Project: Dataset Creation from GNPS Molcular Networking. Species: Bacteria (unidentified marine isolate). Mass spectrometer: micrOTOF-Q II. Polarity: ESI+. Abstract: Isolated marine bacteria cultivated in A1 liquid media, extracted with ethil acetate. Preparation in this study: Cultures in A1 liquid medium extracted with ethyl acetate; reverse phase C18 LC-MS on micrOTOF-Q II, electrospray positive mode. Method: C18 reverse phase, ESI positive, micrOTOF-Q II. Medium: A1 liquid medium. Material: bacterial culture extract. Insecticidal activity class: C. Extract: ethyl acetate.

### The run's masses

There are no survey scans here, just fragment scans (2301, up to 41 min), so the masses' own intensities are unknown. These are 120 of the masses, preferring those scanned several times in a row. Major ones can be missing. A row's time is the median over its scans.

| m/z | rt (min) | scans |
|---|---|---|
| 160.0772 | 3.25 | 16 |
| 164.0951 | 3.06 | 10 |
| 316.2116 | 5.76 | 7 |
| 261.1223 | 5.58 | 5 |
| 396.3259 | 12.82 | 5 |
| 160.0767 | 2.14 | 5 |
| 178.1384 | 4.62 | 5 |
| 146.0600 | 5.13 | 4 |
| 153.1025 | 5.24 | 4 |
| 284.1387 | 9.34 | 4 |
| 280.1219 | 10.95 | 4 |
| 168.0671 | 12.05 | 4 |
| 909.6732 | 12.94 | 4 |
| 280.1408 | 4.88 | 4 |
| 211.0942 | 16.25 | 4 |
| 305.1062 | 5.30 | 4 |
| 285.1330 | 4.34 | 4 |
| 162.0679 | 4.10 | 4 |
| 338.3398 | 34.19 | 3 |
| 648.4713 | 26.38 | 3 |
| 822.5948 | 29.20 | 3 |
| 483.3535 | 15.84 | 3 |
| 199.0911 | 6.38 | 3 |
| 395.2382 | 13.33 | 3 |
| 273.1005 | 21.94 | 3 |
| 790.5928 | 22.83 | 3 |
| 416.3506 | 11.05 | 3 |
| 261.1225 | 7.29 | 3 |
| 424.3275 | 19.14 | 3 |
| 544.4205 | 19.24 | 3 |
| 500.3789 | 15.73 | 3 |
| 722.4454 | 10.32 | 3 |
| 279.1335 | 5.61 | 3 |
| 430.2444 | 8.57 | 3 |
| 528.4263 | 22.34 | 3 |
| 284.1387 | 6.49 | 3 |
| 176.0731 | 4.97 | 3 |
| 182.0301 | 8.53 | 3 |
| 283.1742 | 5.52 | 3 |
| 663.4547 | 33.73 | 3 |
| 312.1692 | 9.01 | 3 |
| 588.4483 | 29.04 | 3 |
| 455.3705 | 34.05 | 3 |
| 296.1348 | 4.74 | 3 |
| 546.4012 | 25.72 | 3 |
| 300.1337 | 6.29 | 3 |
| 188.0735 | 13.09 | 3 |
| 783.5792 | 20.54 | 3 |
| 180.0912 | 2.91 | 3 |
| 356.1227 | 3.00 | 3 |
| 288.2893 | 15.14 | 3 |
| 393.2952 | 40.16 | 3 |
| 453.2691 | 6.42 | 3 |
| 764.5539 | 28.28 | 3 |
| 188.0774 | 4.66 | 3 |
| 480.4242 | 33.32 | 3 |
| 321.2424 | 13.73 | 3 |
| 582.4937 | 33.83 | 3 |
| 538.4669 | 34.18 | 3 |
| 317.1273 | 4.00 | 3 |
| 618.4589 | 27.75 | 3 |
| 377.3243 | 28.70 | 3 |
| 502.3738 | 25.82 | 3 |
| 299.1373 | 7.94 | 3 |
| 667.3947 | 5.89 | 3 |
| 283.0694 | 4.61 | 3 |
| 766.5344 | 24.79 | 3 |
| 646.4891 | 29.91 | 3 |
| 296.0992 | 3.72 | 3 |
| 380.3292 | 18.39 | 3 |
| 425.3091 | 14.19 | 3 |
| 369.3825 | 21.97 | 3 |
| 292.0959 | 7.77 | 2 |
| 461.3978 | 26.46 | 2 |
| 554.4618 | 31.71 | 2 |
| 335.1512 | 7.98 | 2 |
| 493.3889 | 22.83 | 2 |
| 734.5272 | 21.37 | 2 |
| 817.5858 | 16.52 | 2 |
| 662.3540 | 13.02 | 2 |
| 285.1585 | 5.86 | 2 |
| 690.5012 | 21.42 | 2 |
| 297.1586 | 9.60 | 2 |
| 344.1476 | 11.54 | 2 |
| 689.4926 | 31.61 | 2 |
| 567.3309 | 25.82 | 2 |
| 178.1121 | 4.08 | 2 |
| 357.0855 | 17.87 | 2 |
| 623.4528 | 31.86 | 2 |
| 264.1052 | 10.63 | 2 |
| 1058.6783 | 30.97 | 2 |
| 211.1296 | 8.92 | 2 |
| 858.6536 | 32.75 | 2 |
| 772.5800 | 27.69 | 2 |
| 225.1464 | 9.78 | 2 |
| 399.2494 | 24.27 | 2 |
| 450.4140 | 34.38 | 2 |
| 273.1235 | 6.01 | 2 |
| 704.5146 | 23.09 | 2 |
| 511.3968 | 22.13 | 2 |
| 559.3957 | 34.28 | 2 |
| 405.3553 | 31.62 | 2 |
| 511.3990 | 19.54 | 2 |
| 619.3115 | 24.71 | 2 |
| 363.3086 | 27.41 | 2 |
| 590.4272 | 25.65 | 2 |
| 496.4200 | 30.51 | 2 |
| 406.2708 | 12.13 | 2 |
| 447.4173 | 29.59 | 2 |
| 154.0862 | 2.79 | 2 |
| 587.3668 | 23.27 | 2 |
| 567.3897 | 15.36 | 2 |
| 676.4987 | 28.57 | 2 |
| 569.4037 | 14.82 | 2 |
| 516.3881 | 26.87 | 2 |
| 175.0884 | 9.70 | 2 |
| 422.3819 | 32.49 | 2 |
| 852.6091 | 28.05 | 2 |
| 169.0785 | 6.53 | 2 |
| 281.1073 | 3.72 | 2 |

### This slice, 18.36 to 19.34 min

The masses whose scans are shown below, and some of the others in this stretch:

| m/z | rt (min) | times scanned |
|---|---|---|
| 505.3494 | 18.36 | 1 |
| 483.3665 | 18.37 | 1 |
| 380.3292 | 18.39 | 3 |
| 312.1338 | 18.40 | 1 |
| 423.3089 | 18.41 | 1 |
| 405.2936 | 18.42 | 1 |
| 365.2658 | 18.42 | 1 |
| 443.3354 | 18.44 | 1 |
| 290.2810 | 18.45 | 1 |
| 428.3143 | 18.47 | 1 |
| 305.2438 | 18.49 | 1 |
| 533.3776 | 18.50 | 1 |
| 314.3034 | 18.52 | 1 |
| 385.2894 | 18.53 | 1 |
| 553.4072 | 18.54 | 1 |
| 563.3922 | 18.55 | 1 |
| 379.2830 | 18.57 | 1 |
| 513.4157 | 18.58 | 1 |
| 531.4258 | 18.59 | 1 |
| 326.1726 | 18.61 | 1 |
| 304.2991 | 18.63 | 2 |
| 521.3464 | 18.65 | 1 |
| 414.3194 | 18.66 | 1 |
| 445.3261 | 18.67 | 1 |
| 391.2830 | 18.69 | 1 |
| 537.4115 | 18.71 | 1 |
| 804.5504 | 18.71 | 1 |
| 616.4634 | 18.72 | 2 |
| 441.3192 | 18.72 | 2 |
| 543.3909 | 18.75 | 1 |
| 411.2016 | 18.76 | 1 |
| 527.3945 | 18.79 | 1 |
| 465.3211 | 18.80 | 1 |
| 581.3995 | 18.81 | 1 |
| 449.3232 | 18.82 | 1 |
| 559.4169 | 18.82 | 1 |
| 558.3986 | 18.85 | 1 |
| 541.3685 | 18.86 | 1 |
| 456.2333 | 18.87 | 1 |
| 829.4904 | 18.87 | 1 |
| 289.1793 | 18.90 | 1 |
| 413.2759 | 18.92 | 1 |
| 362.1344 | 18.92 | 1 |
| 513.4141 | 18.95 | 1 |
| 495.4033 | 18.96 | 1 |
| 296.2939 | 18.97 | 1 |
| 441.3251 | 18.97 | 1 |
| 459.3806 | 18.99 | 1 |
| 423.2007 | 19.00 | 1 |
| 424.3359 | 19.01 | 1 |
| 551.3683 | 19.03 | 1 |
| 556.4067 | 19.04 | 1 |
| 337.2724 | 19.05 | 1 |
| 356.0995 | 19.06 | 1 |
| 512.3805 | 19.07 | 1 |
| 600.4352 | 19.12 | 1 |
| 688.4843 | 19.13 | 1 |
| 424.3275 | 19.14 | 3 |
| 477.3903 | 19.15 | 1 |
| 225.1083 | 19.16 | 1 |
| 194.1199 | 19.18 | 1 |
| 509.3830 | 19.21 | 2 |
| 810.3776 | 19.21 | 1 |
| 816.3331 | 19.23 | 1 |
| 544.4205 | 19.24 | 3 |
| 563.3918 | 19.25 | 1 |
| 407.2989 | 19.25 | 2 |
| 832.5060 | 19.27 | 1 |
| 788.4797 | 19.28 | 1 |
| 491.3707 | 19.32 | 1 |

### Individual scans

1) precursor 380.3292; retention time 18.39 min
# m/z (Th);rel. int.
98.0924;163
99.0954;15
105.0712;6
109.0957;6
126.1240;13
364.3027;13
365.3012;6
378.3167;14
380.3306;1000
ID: Tentative composition C27H42N+. A better scan would help confirm this.

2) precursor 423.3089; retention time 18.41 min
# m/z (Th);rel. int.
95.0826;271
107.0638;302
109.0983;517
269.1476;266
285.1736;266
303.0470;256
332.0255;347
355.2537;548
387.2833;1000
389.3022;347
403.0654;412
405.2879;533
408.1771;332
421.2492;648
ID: Neutral losses: 2 H2O to 387.2833.

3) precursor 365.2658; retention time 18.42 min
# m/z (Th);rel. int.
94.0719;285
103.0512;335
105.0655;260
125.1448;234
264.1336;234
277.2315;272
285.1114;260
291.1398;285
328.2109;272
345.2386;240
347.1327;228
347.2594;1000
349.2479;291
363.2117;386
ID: No annotation.

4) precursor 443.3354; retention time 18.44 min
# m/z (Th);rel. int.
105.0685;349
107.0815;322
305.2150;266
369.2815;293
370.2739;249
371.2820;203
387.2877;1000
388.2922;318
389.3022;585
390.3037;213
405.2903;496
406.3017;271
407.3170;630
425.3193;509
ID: Neutral losses: H2O to 425.3193, 3 H2O to 389.3022.

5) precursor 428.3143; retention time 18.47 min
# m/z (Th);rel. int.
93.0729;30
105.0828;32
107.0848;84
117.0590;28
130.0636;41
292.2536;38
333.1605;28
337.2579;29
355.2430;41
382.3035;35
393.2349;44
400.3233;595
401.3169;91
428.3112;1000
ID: Candidate ion formulas, none certain: C27H42NO3+, score 0.11.

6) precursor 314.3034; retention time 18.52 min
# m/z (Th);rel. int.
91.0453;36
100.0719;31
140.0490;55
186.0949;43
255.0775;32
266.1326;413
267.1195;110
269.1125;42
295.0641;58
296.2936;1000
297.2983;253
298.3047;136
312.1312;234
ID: Tentative composition C19H40NO2+.

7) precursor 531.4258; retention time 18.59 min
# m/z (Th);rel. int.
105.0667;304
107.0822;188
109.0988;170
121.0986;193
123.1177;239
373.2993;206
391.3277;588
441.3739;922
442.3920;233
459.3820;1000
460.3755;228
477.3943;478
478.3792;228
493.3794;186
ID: Neutral losses: 3 H2O to 477.3943. Small ions: 123.1177 C9H15+.

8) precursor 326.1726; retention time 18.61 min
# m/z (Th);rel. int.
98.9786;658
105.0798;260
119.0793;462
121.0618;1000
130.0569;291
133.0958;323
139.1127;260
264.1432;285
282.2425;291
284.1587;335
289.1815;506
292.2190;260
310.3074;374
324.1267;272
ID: Neutral losses: C2H2O to 284.1587. Small ions: 139.1127 C9H15O+, 119.0793 C4H11N2O2+.

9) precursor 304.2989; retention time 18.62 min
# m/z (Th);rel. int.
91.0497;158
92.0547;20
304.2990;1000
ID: Tentative composition C21H38N+. A better scan would help confirm this.

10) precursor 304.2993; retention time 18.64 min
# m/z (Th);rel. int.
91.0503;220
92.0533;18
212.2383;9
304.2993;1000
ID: Tentative composition C21H38N+. A better scan would help confirm this.

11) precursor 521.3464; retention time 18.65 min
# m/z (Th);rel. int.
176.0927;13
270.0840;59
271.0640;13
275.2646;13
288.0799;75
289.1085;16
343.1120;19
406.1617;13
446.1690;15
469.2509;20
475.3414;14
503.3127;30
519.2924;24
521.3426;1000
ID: Neutral losses: CH2O2 to 475.3414. Candidate ion formulas, none certain: C31H45N4O3+, score 0.30.

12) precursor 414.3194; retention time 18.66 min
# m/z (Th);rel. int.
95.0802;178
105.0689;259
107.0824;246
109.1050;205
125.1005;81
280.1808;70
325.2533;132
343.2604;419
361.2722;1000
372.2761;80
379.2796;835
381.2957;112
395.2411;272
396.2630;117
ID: Neutral losses: H2O + NH3 to 379.2796. Candidate ion formulas, none certain: C23H44NO5+, score 0.22.

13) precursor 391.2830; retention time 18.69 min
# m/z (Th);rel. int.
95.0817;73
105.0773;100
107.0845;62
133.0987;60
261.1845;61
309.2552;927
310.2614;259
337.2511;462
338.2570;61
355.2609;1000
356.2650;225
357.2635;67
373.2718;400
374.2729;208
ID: Tentative: 12-Ketolithocholic acid (C24H38O4, [M+H]+), CC(CCC(=O)O)C1CCC2C3CCC4CC(O)CCC4(C)C3CC(=O)C12C, or a close isomer.
Peak formulas, by exact mass: m/z 373.2718 C24H37O3+ loss of H2O; m/z 355.2609 C24H35O2+ loss of 2 H2O; m/z 337.2511 C24H33O+ loss of 3 H2O; m/z 309.2552 C23H33+; m/z 261.1845 C17H25O2+ loss of C7H14O2

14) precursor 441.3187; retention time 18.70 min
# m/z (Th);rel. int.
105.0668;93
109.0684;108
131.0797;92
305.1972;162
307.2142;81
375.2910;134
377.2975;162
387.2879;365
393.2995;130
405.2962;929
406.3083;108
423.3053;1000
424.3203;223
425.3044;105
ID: Neutral losses: H2O to 423.3053, 2 H2O to 405.2962, 3 H2O to 387.2879, CH2O2 + H2O to 377.2975.

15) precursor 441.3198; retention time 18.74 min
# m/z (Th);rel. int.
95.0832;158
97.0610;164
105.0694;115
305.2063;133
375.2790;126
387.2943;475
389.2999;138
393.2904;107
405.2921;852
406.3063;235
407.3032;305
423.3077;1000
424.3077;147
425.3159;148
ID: Neutral losses: H2O to 423.3077.

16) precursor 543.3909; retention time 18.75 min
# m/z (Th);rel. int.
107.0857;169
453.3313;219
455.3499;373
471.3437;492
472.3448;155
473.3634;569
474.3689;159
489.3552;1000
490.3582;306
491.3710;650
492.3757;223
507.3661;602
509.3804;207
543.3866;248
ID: Likely formula C30H54O8 ([M+H]+, ion C30H55O8+).

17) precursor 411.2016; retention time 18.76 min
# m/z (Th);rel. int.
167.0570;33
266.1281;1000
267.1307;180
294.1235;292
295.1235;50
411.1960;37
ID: Likely CC(C)C(NC(=O)C(NC(=O)c1cc2c(cn1)[nH]c1ccccc12)C(C)C)C(=O)O or a close isomer (C22H26N4O4, [M+H]+). Estimated probability 0.74.
Peak formulas, by exact mass: m/z 411.1960 C22H27N4O4+ (precursor); m/z 295.1235 C21H15N2+; m/z 294.1235 C17H16N3O2+ loss of C5H11NO2; m/z 266.1281 C16H16N3O+ loss of C6H11NO3

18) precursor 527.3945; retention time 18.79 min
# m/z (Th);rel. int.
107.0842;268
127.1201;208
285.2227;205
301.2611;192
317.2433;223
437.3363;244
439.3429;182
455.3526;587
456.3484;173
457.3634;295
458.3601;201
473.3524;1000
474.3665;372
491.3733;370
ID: Neutral losses: 2 H2O to 491.3733.

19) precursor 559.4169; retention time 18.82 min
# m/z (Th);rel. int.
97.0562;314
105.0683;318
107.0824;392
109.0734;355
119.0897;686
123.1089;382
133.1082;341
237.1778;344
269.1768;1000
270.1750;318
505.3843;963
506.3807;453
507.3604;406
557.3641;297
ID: Neutral losses: 3 H2O to 505.3843.

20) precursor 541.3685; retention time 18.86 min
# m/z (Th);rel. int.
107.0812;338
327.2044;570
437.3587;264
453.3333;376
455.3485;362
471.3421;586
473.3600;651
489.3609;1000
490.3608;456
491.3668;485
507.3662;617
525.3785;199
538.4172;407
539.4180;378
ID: No annotation.

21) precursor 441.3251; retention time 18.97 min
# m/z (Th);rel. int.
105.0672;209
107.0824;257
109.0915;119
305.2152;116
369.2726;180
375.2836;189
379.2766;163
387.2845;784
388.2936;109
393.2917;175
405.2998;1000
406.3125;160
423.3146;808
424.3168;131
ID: Neutral losses: H2O to 423.3146, 2 H2O to 405.2998.

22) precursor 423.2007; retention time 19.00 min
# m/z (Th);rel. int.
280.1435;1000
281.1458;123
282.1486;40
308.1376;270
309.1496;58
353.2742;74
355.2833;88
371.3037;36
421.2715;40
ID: Likely formula C23H26N4O4 ([M+H]+, ion C23H27N4O4+). Estimated probability 0.92. Class: Carboxylic acids and derivatives.
Peak formulas, by exact mass: m/z 309.1496 C20H21O3+ loss of C3H6N4O; m/z 308.1376 C18H18N3O2+ loss of C5H9NO2; m/z 280.1435 C17H18N3O+ loss of C6H9NO3
Chance of each structure for C23H26N4O4 [M+H]+: CCC(C)C(NC(=O)c1cc2c(cn1)[nH]c1ccccc12)C(=O)N1CCCC1C(=O)O 0.18; CC(C)CC(NC(=O)c1cc2c(cn1)[nH]c1ccccc12)C(=O)N1CCCC1C(=O)O 0.15; something else 0.67

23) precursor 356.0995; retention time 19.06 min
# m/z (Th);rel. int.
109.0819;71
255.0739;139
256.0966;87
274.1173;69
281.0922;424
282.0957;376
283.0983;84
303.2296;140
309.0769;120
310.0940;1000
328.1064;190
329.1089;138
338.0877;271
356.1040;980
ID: Likely formula C21H13N3O3 ([M+H]+, ion C21H14N3O3+). A better scan would help confirm this. Estimated probability 0.70.
Peak formulas, by exact mass: m/z 356.1040 C21H14N3O3+ (precursor); m/z 338.0877 C21H12N3O2+ loss of H2O; m/z 328.1064 C20H14N3O2+ loss of CO; m/z 310.0940 C20H12N3O+ loss of CH2O2
Chance of each structure for C21H13N3O3 [M+H]+: O=C(O)c1cc2c([nH]c3ccccc32)c(=O)c(-c2c[nH]c3ccccc23)n1 0.21; something else 0.79

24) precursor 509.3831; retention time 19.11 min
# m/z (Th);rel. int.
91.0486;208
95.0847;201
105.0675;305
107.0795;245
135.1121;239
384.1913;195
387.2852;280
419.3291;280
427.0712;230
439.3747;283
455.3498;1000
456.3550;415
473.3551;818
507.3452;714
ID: Tentative composition C30H53O6+.

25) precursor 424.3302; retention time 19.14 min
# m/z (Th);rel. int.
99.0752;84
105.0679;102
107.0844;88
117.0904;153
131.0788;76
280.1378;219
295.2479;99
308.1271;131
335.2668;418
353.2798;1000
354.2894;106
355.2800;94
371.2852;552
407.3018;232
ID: Neutral losses: NH3 to 407.3018.

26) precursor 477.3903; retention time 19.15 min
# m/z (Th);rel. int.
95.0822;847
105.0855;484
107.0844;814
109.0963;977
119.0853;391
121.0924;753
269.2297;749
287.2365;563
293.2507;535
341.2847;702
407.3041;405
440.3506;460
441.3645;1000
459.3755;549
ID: Neutral losses: H2O to 459.3755, 2 H2O to 441.3645.

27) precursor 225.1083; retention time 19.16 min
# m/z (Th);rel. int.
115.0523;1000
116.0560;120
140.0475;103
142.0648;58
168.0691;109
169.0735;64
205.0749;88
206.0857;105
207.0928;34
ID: Candidate ion formulas, none certain: C11H17N2OS+, score 0.09.

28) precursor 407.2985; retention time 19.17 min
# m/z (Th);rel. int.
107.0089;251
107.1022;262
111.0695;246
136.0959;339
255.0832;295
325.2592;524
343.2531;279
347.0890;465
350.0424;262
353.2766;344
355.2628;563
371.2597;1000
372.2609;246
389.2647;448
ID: Small ions: 136.0959 C5H14NO3+.

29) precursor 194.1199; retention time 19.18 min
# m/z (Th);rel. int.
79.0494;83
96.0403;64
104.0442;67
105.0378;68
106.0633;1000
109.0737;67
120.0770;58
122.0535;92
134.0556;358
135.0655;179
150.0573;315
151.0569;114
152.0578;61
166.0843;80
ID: [M+H]+ of C11H15NO2, probably Ethyl 4-(dimethylamino)benzoate, CCOC(=O)c1ccc(N(C)C)cc1. Estimated probability 0.77.
Peak formulas, by exact mass: m/z 166.0843 C9H12NO2+ loss of C2H4; m/z 106.0633 C7H8N+ loss of C4H8O2
Chance of each structure for C11H15NO2 [M+H]+: Ethyl 4-(dimethylamino)benzoate, CCOC(=O)c1ccc(N(C)C)cc1 0.77; something else 0.23

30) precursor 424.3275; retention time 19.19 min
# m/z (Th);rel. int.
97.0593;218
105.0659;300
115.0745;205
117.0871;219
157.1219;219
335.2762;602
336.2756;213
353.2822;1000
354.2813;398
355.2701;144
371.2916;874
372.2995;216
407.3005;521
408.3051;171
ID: Neutral losses: NH3 to 407.3005.

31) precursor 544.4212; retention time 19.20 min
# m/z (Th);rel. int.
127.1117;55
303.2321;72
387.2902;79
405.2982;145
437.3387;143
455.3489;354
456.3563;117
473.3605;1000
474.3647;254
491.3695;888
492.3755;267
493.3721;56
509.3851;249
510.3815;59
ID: Likely formula C30H54O7 ([M+NH4]+, ion C30H58NO7+). Estimated probability 0.85.
Peak formulas, by exact mass: m/z 510.3815 C29H52NO6+; m/z 509.3851 C30H53O6+ loss of H2O + NH3; m/z 491.3695 C30H51O5+ loss of 2 H2O + NH3; m/z 473.3605 C30H49O4+; m/z 455.3489 C30H47O3+; m/z 127.1117 C8H15O+

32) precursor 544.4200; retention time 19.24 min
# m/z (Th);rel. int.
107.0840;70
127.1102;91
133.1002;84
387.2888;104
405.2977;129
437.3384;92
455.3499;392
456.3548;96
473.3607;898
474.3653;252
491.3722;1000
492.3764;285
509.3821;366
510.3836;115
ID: Likely formula C30H54O7 ([M+NH4]+, ion C30H58NO7+). Estimated probability 0.85.
Peak formulas, by exact mass: m/z 509.3821 C30H53O6+ loss of H2O + NH3; m/z 491.3722 C30H51O5+ loss of 2 H2O + NH3; m/z 473.3607 C30H49O4+; m/z 455.3499 C30H47O3+; m/z 133.1002 C10H13+; m/z 127.1102 C8H15O+; m/z 107.0840 C8H11+

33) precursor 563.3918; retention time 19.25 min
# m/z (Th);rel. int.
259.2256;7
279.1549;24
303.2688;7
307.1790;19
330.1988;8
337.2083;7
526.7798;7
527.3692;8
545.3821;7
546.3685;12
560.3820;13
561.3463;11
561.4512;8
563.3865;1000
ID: Neutral losses: H2O to 545.3821, 2 H2O to 527.3692.

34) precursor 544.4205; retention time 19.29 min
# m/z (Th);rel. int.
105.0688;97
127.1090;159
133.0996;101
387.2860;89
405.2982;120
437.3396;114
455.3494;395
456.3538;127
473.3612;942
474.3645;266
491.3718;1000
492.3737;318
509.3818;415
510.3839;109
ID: Likely formula C30H54O7 ([M+NH4]+, ion C30H58NO7+). Estimated probability 0.85.
Peak formulas, by exact mass: m/z 509.3818 C30H53O6+ loss of H2O + NH3; m/z 491.3718 C30H51O5+ loss of 2 H2O + NH3; m/z 473.3612 C30H49O4+; m/z 455.3494 C30H47O3+; m/z 133.0996 C10H13+; m/z 105.0688 C8H9+

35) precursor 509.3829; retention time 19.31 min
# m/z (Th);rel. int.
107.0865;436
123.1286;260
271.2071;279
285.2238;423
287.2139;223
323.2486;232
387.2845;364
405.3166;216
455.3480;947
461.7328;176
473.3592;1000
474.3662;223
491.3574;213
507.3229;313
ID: Tentative composition C30H53O6+. Much of the strong signal is not assigned to this ion.

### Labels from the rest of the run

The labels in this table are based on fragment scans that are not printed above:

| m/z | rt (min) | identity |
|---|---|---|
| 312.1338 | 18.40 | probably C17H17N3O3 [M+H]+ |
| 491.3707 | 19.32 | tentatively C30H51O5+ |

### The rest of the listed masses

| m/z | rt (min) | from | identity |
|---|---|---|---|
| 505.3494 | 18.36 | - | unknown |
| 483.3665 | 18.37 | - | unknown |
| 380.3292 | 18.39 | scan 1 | tentatively C27H42N+ |
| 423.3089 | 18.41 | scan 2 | unknown |
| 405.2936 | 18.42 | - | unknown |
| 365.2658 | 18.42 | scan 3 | unknown |
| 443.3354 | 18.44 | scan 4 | unknown |
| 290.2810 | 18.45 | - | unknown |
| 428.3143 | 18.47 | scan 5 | unknown |
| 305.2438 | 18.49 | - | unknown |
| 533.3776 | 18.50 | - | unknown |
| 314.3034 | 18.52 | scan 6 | tentatively C19H40NO2+ |
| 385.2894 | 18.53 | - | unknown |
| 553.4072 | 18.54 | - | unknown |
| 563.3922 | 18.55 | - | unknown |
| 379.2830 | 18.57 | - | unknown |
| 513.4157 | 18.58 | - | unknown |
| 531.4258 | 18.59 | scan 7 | unknown |
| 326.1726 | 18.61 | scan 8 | unknown |
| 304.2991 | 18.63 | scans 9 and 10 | tentatively C21H38N+ |
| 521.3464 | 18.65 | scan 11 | unknown |
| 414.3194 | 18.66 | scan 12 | unknown |
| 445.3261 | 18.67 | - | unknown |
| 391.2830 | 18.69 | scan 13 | tentatively 12-Ketolithocholic acid or an isomer, C24H38O4 [M+H]+ |
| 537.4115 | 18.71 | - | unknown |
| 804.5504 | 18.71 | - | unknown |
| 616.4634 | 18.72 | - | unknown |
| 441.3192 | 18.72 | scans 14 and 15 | unknown |
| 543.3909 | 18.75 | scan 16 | probably C30H54O8 [M+H]+ |
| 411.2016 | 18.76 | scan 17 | likely CC(C)C(NC(=O)C(NC(=O)c1cc2c(cn1)[nH]c1ccccc12)C(C)C)C(=O)O or an isomer, C22H26N4O4 [M+H]+ |
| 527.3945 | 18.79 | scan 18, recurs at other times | unknown (perhaps background, or a peak's tail) |
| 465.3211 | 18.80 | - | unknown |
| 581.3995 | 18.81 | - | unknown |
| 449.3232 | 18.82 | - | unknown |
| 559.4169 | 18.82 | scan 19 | unknown |
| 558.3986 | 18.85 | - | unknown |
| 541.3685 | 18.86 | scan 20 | unknown |
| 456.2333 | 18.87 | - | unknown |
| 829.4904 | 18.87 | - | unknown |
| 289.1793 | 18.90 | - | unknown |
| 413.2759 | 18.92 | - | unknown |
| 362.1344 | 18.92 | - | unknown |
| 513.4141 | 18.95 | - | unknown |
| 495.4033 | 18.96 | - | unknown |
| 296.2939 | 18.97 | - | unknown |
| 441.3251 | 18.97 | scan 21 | unknown |
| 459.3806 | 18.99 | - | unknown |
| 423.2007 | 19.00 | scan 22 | probably C23H26N4O4 [M+H]+ |
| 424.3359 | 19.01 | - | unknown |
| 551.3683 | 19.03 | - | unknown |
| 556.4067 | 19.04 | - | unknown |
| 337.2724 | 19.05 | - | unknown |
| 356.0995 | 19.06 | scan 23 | probably C21H13N3O3 [M+H]+ |
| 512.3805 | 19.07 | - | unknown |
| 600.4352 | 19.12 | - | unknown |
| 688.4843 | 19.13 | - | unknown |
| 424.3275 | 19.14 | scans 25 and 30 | unknown |
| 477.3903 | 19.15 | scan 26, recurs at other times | unknown (perhaps background, or a peak's tail) |
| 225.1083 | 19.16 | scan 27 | unknown |
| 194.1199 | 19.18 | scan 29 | likely Ethyl 4-(dimethylamino)benzoate, C11H15NO2 [M+H]+ |
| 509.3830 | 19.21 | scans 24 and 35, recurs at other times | tentatively C30H53O6+ (perhaps background, or a peak's tail) |
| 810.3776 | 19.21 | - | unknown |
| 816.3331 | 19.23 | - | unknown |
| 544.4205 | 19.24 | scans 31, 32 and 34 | probably C30H54O7 [M+NH4]+ |
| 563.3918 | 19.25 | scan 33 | unknown |
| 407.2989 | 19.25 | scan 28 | unknown |
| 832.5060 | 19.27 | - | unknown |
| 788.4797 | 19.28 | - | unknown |